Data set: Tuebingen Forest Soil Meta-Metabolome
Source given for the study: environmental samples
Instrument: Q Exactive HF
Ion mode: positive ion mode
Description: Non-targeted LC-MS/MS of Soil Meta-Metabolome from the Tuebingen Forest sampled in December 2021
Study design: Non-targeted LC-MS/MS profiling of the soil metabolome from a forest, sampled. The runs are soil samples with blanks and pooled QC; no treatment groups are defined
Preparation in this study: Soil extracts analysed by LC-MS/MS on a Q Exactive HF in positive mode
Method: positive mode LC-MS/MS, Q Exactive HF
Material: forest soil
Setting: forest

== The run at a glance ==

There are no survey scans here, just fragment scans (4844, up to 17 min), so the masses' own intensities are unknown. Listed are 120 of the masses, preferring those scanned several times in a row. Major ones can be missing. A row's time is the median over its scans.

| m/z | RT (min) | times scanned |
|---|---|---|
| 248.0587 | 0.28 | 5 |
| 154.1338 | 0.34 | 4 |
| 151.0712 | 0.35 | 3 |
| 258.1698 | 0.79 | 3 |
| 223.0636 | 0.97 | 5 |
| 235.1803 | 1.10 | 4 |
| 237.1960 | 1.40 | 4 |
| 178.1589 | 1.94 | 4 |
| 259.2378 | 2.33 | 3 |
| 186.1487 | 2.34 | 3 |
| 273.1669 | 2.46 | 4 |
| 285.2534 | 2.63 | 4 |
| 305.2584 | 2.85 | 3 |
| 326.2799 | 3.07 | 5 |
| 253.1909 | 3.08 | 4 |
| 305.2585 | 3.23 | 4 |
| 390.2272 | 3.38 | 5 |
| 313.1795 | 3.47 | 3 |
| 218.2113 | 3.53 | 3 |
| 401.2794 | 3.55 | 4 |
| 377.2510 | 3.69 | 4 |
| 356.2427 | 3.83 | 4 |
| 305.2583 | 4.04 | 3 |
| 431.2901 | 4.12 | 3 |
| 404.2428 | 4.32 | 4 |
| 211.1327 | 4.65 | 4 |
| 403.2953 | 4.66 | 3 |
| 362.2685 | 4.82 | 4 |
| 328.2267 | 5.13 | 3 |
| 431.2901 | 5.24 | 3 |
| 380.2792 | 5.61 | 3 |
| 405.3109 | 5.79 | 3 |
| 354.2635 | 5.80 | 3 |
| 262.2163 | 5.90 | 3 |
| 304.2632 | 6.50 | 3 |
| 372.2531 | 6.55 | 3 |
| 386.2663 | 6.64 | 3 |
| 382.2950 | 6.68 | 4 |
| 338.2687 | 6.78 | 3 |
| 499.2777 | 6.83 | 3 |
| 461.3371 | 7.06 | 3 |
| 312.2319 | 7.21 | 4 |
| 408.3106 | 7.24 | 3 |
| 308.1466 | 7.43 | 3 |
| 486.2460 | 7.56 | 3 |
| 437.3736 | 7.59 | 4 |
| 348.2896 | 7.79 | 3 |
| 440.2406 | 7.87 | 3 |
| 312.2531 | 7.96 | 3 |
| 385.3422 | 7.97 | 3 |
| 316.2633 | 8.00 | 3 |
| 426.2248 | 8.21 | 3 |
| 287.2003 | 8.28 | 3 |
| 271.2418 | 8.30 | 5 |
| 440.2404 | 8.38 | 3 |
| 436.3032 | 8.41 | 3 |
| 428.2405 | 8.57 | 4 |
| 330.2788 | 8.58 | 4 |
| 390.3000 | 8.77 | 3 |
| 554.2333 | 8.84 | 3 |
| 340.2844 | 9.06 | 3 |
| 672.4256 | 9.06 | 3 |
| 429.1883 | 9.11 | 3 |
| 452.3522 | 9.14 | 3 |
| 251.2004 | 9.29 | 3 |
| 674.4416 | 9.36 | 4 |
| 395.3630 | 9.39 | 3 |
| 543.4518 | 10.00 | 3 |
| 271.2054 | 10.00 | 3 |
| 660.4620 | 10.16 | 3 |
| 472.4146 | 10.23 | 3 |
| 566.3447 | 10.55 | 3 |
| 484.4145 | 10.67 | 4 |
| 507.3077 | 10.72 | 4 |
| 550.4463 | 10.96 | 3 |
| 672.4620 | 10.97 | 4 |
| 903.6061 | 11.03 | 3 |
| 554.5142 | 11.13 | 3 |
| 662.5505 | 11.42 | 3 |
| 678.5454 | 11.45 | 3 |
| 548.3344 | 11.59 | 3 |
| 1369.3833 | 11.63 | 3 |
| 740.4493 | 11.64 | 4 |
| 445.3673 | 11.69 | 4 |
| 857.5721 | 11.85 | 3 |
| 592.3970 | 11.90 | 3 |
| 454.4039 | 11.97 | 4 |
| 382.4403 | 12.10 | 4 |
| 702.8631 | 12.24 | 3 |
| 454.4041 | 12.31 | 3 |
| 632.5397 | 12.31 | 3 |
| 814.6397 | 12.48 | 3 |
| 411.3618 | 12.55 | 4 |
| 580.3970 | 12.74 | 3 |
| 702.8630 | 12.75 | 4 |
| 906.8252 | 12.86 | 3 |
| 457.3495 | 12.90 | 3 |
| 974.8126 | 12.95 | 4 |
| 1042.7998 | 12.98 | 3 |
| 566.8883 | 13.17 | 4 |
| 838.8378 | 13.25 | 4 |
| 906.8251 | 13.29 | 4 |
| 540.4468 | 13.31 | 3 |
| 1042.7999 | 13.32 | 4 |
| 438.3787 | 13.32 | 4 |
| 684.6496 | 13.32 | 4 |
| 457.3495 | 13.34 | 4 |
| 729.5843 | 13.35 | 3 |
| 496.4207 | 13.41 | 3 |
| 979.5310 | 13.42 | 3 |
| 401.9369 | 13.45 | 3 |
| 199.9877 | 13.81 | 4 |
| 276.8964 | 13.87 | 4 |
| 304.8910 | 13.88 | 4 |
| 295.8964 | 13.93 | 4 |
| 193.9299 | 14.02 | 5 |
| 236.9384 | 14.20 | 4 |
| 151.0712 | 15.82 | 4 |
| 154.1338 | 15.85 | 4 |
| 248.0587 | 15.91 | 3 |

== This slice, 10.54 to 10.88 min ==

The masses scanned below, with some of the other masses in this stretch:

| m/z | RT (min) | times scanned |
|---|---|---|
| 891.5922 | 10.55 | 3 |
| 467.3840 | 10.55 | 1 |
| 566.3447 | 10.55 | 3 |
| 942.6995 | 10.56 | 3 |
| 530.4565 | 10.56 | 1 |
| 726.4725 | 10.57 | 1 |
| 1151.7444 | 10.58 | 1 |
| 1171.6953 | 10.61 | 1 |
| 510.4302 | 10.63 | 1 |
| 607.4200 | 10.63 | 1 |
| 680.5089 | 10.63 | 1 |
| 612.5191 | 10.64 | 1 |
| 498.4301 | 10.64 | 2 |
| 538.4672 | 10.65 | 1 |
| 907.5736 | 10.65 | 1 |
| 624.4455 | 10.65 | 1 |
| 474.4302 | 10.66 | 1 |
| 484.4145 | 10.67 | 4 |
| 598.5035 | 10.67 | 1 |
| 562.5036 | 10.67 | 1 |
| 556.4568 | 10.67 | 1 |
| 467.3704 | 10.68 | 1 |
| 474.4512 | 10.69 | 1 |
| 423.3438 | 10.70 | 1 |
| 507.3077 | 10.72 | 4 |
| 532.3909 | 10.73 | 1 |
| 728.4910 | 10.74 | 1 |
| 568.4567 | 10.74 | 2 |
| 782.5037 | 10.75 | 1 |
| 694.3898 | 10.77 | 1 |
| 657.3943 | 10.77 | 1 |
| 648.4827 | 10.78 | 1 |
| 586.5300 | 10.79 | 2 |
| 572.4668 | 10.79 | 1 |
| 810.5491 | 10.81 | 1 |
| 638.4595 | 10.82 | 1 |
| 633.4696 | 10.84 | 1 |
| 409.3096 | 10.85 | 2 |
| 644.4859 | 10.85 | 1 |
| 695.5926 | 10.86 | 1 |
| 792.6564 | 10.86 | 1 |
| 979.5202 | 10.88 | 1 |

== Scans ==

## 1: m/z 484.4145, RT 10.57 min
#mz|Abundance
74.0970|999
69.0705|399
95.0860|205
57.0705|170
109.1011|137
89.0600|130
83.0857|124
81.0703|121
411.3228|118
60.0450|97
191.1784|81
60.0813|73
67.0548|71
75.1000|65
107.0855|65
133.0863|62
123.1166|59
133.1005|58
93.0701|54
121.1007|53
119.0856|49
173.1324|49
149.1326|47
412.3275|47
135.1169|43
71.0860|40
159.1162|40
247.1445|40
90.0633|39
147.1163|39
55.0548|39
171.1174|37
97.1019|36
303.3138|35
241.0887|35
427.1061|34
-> Ion C32H54NO2+, likely [M+H]+ of C32H53NO2; structure open. This scan alone may not settle the call.
Fragment ions:
  57.0705 = C4H9+
  60.0450 = C2H6NO+
  60.0813 = C3H10N+
  67.0548 = C5H7+
  69.0705 = C5H9+
  71.0860 = C5H11+
  74.0970 = C4H12N+
  81.0703 = C6H9+
  83.0857 = C6H11+
  93.0701 = C7H9+
  95.0860 = C7H11+
  107.0855 = C8H11+
  109.1011 = C8H13+
  119.0856 = C9H11+
  149.1326 = C11H17+

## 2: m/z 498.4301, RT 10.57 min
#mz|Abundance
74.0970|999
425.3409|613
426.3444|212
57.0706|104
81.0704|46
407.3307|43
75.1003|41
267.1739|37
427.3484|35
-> Ion formula C33H56NO2+; adduct and structure open. This scan alone may not settle the call.
Fragment ions:
  57.0706 = C4H9+
  74.0970 = C4H12N+
  81.0704 = C6H9+
  425.3409 = C29H45O2+

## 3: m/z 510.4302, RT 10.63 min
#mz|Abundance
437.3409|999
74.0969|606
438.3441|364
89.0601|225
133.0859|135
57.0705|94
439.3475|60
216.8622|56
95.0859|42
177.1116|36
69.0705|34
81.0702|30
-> Best ion formula, uncertain: C34H56NO2+. This ion alone may not settle the call.
Fragment ions:
  57.0705 = C4H9+
  74.0969 = C4H12N+
  95.0859 = C7H11+
  437.3409 = C30H45O2+

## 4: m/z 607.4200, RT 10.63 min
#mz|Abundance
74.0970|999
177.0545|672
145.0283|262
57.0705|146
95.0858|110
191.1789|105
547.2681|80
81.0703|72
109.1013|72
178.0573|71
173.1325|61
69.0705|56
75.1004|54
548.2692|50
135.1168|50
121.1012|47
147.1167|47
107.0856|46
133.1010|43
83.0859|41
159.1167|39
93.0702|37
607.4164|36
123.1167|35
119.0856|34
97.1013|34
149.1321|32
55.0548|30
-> Small ions: 109.1013 C8H13+, 95.0858 C7H11+, 81.0703 C6H9+. Formula: undetermined. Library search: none.

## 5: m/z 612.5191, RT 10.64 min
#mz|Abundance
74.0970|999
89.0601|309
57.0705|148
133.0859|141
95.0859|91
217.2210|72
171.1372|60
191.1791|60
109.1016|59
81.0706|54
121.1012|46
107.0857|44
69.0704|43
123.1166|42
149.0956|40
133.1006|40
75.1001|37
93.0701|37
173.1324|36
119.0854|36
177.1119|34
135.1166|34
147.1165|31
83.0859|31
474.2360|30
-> Small ions: 109.1016 C8H13+, 95.0859 C7H11+, 89.0601 C4H9O2+. Formula: undetermined. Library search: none.

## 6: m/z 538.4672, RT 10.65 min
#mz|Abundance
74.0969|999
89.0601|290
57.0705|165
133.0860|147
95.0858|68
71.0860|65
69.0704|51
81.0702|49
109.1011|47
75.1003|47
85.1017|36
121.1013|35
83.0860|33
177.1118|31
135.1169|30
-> Ion formula C29H64NO7+; adduct and structure open.
Fragment ions:
  57.0705 = C4H9+
  69.0704 = C5H9+
  71.0860 = C5H11+
  81.0702 = C6H9+
  95.0858 = C7H11+
  109.1011 = C8H13+

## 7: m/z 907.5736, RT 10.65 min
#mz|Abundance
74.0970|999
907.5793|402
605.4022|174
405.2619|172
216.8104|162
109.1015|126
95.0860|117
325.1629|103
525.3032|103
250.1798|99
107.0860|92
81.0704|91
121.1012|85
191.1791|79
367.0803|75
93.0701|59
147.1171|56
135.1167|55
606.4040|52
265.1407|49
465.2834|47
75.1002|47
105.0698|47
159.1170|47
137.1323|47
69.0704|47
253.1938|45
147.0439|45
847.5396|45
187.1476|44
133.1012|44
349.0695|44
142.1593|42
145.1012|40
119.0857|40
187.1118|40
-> Small ions: 109.1015 C8H13+, 107.0860 C8H11+, 95.0860 C7H11+, 93.0701 C7H9+. Formula: undetermined. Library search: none.

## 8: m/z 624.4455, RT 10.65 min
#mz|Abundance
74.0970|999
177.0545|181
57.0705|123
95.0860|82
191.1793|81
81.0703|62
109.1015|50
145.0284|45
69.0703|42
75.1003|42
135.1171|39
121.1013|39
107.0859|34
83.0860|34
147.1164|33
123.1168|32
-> Best ion formula, uncertain: C35H62NO8+. This spectrum alone may not be enough to confirm it.
Fragment ions:
  57.0705 = C4H9+
  69.0703 = C5H9+
  81.0703 = C6H9+
  95.0860 = C7H11+
  109.1015 = C8H13+
  145.0284 = C9H5O2+
  177.0545 = C10H9O3+
  191.1793 = C14H23+

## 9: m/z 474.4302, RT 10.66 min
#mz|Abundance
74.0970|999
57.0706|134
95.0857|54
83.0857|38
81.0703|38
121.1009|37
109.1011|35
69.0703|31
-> Best ion formula, uncertain: C31H56NO2+.
Fragment ions:
  57.0706 = C4H9+
  74.0970 = C4H12N+
  95.0857 = C7H11+

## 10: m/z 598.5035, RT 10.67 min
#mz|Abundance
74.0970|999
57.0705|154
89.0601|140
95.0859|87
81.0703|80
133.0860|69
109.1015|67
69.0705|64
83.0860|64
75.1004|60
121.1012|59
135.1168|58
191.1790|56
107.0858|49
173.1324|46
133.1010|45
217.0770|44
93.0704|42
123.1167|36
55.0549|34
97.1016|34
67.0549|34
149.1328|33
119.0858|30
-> Best ion formula, uncertain: C35H68NO6+.
Fragment ions:
  57.0705 = C4H9+
  69.0705 = C5H9+
  81.0703 = C6H9+
  83.0860 = C6H11+
  93.0704 = C7H9+
  95.0859 = C7H11+
  107.0858 = C8H11+
  109.1015 = C8H13+
  191.1790 = C14H23+

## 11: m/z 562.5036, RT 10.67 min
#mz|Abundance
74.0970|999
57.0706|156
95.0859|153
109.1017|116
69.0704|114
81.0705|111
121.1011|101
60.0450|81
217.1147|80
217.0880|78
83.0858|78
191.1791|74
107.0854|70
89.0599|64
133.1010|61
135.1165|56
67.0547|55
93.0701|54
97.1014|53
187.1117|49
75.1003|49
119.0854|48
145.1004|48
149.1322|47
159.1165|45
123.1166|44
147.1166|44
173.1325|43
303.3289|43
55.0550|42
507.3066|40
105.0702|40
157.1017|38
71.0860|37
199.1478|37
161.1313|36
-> Small ions: 107.0854 C8H11+, 97.1014 C7H13+, 95.0859 C7H11+, 93.0701 C7H9+, 89.0599 C4H9O2+, 83.0858 C6H11+, 67.0547 C5H7+. Formula: undetermined. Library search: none.

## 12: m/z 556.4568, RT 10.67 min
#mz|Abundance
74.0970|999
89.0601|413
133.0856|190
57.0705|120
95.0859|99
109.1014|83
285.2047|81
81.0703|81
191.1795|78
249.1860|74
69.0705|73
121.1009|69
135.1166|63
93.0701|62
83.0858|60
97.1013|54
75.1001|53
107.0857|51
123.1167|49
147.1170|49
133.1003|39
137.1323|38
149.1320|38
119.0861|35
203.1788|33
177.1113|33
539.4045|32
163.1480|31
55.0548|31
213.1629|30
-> Best ion formula, uncertain: C32H62NO6+. This spectrum alone may not be enough to confirm it.
Fragment ions:
  57.0705 = C4H9+
  69.0705 = C5H9+
  74.0970 = C4H12N+
  81.0703 = C6H9+
  83.0858 = C6H11+
  93.0701 = C7H9+
  95.0859 = C7H11+
  97.1013 = C7H13+
  107.0857 = C8H11+
  109.1014 = C8H13+
  191.1795 = C14H23+
  249.1860 = C16H25O2+

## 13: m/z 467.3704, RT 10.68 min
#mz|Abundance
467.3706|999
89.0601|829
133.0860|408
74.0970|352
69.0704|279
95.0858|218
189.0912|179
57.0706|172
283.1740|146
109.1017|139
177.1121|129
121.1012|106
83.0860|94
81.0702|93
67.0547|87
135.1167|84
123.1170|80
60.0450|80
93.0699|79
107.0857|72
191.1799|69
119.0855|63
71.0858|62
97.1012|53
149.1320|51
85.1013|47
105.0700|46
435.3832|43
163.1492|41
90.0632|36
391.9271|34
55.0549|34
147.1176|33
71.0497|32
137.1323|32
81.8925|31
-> [M+Na]+ of C26H52O5; a weak lead is 2-[2-[2-(2-octadec-9-enoxyethoxy)ethoxy]ethoxy]ethanol, CCCCCCCCC=CCCCCCCCCOCCOCCOCCOCCO or something close to it. This ion alone may not settle the call.
Fragment ions:
  55.0549 = C4H7+
  57.0706 = C4H9+
  67.0547 = C5H7+
  69.0704 = C5H9+
  71.0858 = C5H11+
  81.0702 = C6H9+
  83.0860 = C6H11+
  85.1013 = C6H13+
  93.0699 = C7H9+
  95.0858 = C7H11+
  97.1012 = C7H13+
  105.0700 = C8H9+
  107.0857 = C8H11+
  109.1017 = C8H13+
  119.0855 = C9H11+
  149.1320 = C11H17+
  191.1799 = C14H23+
  467.3706 = precursor

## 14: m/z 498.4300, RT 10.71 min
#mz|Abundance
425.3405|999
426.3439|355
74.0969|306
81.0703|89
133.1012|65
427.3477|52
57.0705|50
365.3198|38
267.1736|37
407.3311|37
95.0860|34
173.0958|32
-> Ion formula C33H56NO2+; adduct and structure open. This scan alone may not settle the call.
Fragment ions:
  57.0705 = C4H9+
  74.0969 = C4H12N+
  81.0703 = C6H9+
  425.3405 = C29H45O2+

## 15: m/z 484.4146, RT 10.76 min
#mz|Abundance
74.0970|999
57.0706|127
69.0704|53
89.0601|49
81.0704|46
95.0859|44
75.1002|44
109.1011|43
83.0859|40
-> Ion formula C32H54NO2+; adduct and structure open. Likely class: Prenol lipids. This scan alone may not settle the call.
Fragment ions:
  57.0706 = C4H9+
  69.0704 = C5H9+
  74.0970 = C4H12N+
  81.0704 = C6H9+
  83.0859 = C6H11+
  95.0859 = C7H11+
  109.1011 = C8H13+

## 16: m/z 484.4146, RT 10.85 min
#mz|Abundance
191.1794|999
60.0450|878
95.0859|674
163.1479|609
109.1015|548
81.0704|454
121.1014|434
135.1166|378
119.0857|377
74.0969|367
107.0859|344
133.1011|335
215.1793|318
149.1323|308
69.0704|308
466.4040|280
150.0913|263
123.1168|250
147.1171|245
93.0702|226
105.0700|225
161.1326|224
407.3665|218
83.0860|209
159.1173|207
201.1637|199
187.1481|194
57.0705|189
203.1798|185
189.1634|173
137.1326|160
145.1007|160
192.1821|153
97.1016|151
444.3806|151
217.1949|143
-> Ion C32H54NO2+, likely [M+H]+ of C32H53NO2; structure open.
Fragment ions:
  57.0705 = C4H9+
  60.0450 = C2H6NO+
  69.0704 = C5H9+
  74.0969 = C4H12N+
  81.0704 = C6H9+
  83.0860 = C6H11+
  93.0702 = C7H9+
  95.0859 = C7H11+
  97.1016 = C7H13+
  105.0700 = C8H9+
  107.0859 = C8H11+
  109.1015 = C8H13+
  119.0857 = C9H11+
  137.1326 = C10H17+
  149.1323 = C11H17+
  150.0913 = C9H12NO+
  161.1326 = C12H17+
  163.1479 = C12H19+
  187.1481 = C14H19+
  189.1634 = C14H21+
  191.1794 = C14H23+
  201.1637 = C15H21+
  203.1798 = C15H23+
  215.1793 = C16H23+
  217.1949 = C16H25+
  407.3665 = C30H47+
  466.4040 = C32H52NO+

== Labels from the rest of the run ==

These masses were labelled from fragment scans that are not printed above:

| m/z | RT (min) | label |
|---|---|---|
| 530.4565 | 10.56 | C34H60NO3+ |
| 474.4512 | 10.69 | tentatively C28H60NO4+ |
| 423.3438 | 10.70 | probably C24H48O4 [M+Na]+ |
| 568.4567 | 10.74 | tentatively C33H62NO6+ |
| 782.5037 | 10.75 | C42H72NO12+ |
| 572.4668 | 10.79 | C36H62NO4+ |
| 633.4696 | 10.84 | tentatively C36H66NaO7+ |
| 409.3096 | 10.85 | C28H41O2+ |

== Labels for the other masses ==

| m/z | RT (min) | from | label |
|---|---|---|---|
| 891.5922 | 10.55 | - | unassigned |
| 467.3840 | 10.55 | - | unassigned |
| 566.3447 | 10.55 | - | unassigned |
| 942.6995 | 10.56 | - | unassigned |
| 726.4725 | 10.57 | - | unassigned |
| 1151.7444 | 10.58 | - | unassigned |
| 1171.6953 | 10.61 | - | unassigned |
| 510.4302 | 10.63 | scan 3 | tentatively C34H56NO2+ |
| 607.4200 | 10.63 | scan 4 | unassigned |
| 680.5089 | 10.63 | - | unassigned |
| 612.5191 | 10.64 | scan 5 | unassigned |
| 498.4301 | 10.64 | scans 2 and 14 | probably C33H56NO2+ |
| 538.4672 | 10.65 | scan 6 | C29H64NO7+ |
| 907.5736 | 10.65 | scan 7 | unassigned |
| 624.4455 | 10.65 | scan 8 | tentatively C35H62NO8+ |
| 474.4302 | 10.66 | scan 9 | tentatively C31H56NO2+ |
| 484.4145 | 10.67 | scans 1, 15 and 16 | probably C32H53NO2 [M+H]+ |
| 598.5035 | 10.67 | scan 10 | tentatively C35H68NO6+ |
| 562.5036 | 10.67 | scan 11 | unassigned |
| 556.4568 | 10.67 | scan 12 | tentatively C32H62NO6+ |
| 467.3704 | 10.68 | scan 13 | tentatively 2-[2-[2-(2-octadec-9-enoxyethoxy)ethoxy]ethoxy]ethanol or an isomer, C26H52O5 [M+Na]+, usually a lab contaminant |
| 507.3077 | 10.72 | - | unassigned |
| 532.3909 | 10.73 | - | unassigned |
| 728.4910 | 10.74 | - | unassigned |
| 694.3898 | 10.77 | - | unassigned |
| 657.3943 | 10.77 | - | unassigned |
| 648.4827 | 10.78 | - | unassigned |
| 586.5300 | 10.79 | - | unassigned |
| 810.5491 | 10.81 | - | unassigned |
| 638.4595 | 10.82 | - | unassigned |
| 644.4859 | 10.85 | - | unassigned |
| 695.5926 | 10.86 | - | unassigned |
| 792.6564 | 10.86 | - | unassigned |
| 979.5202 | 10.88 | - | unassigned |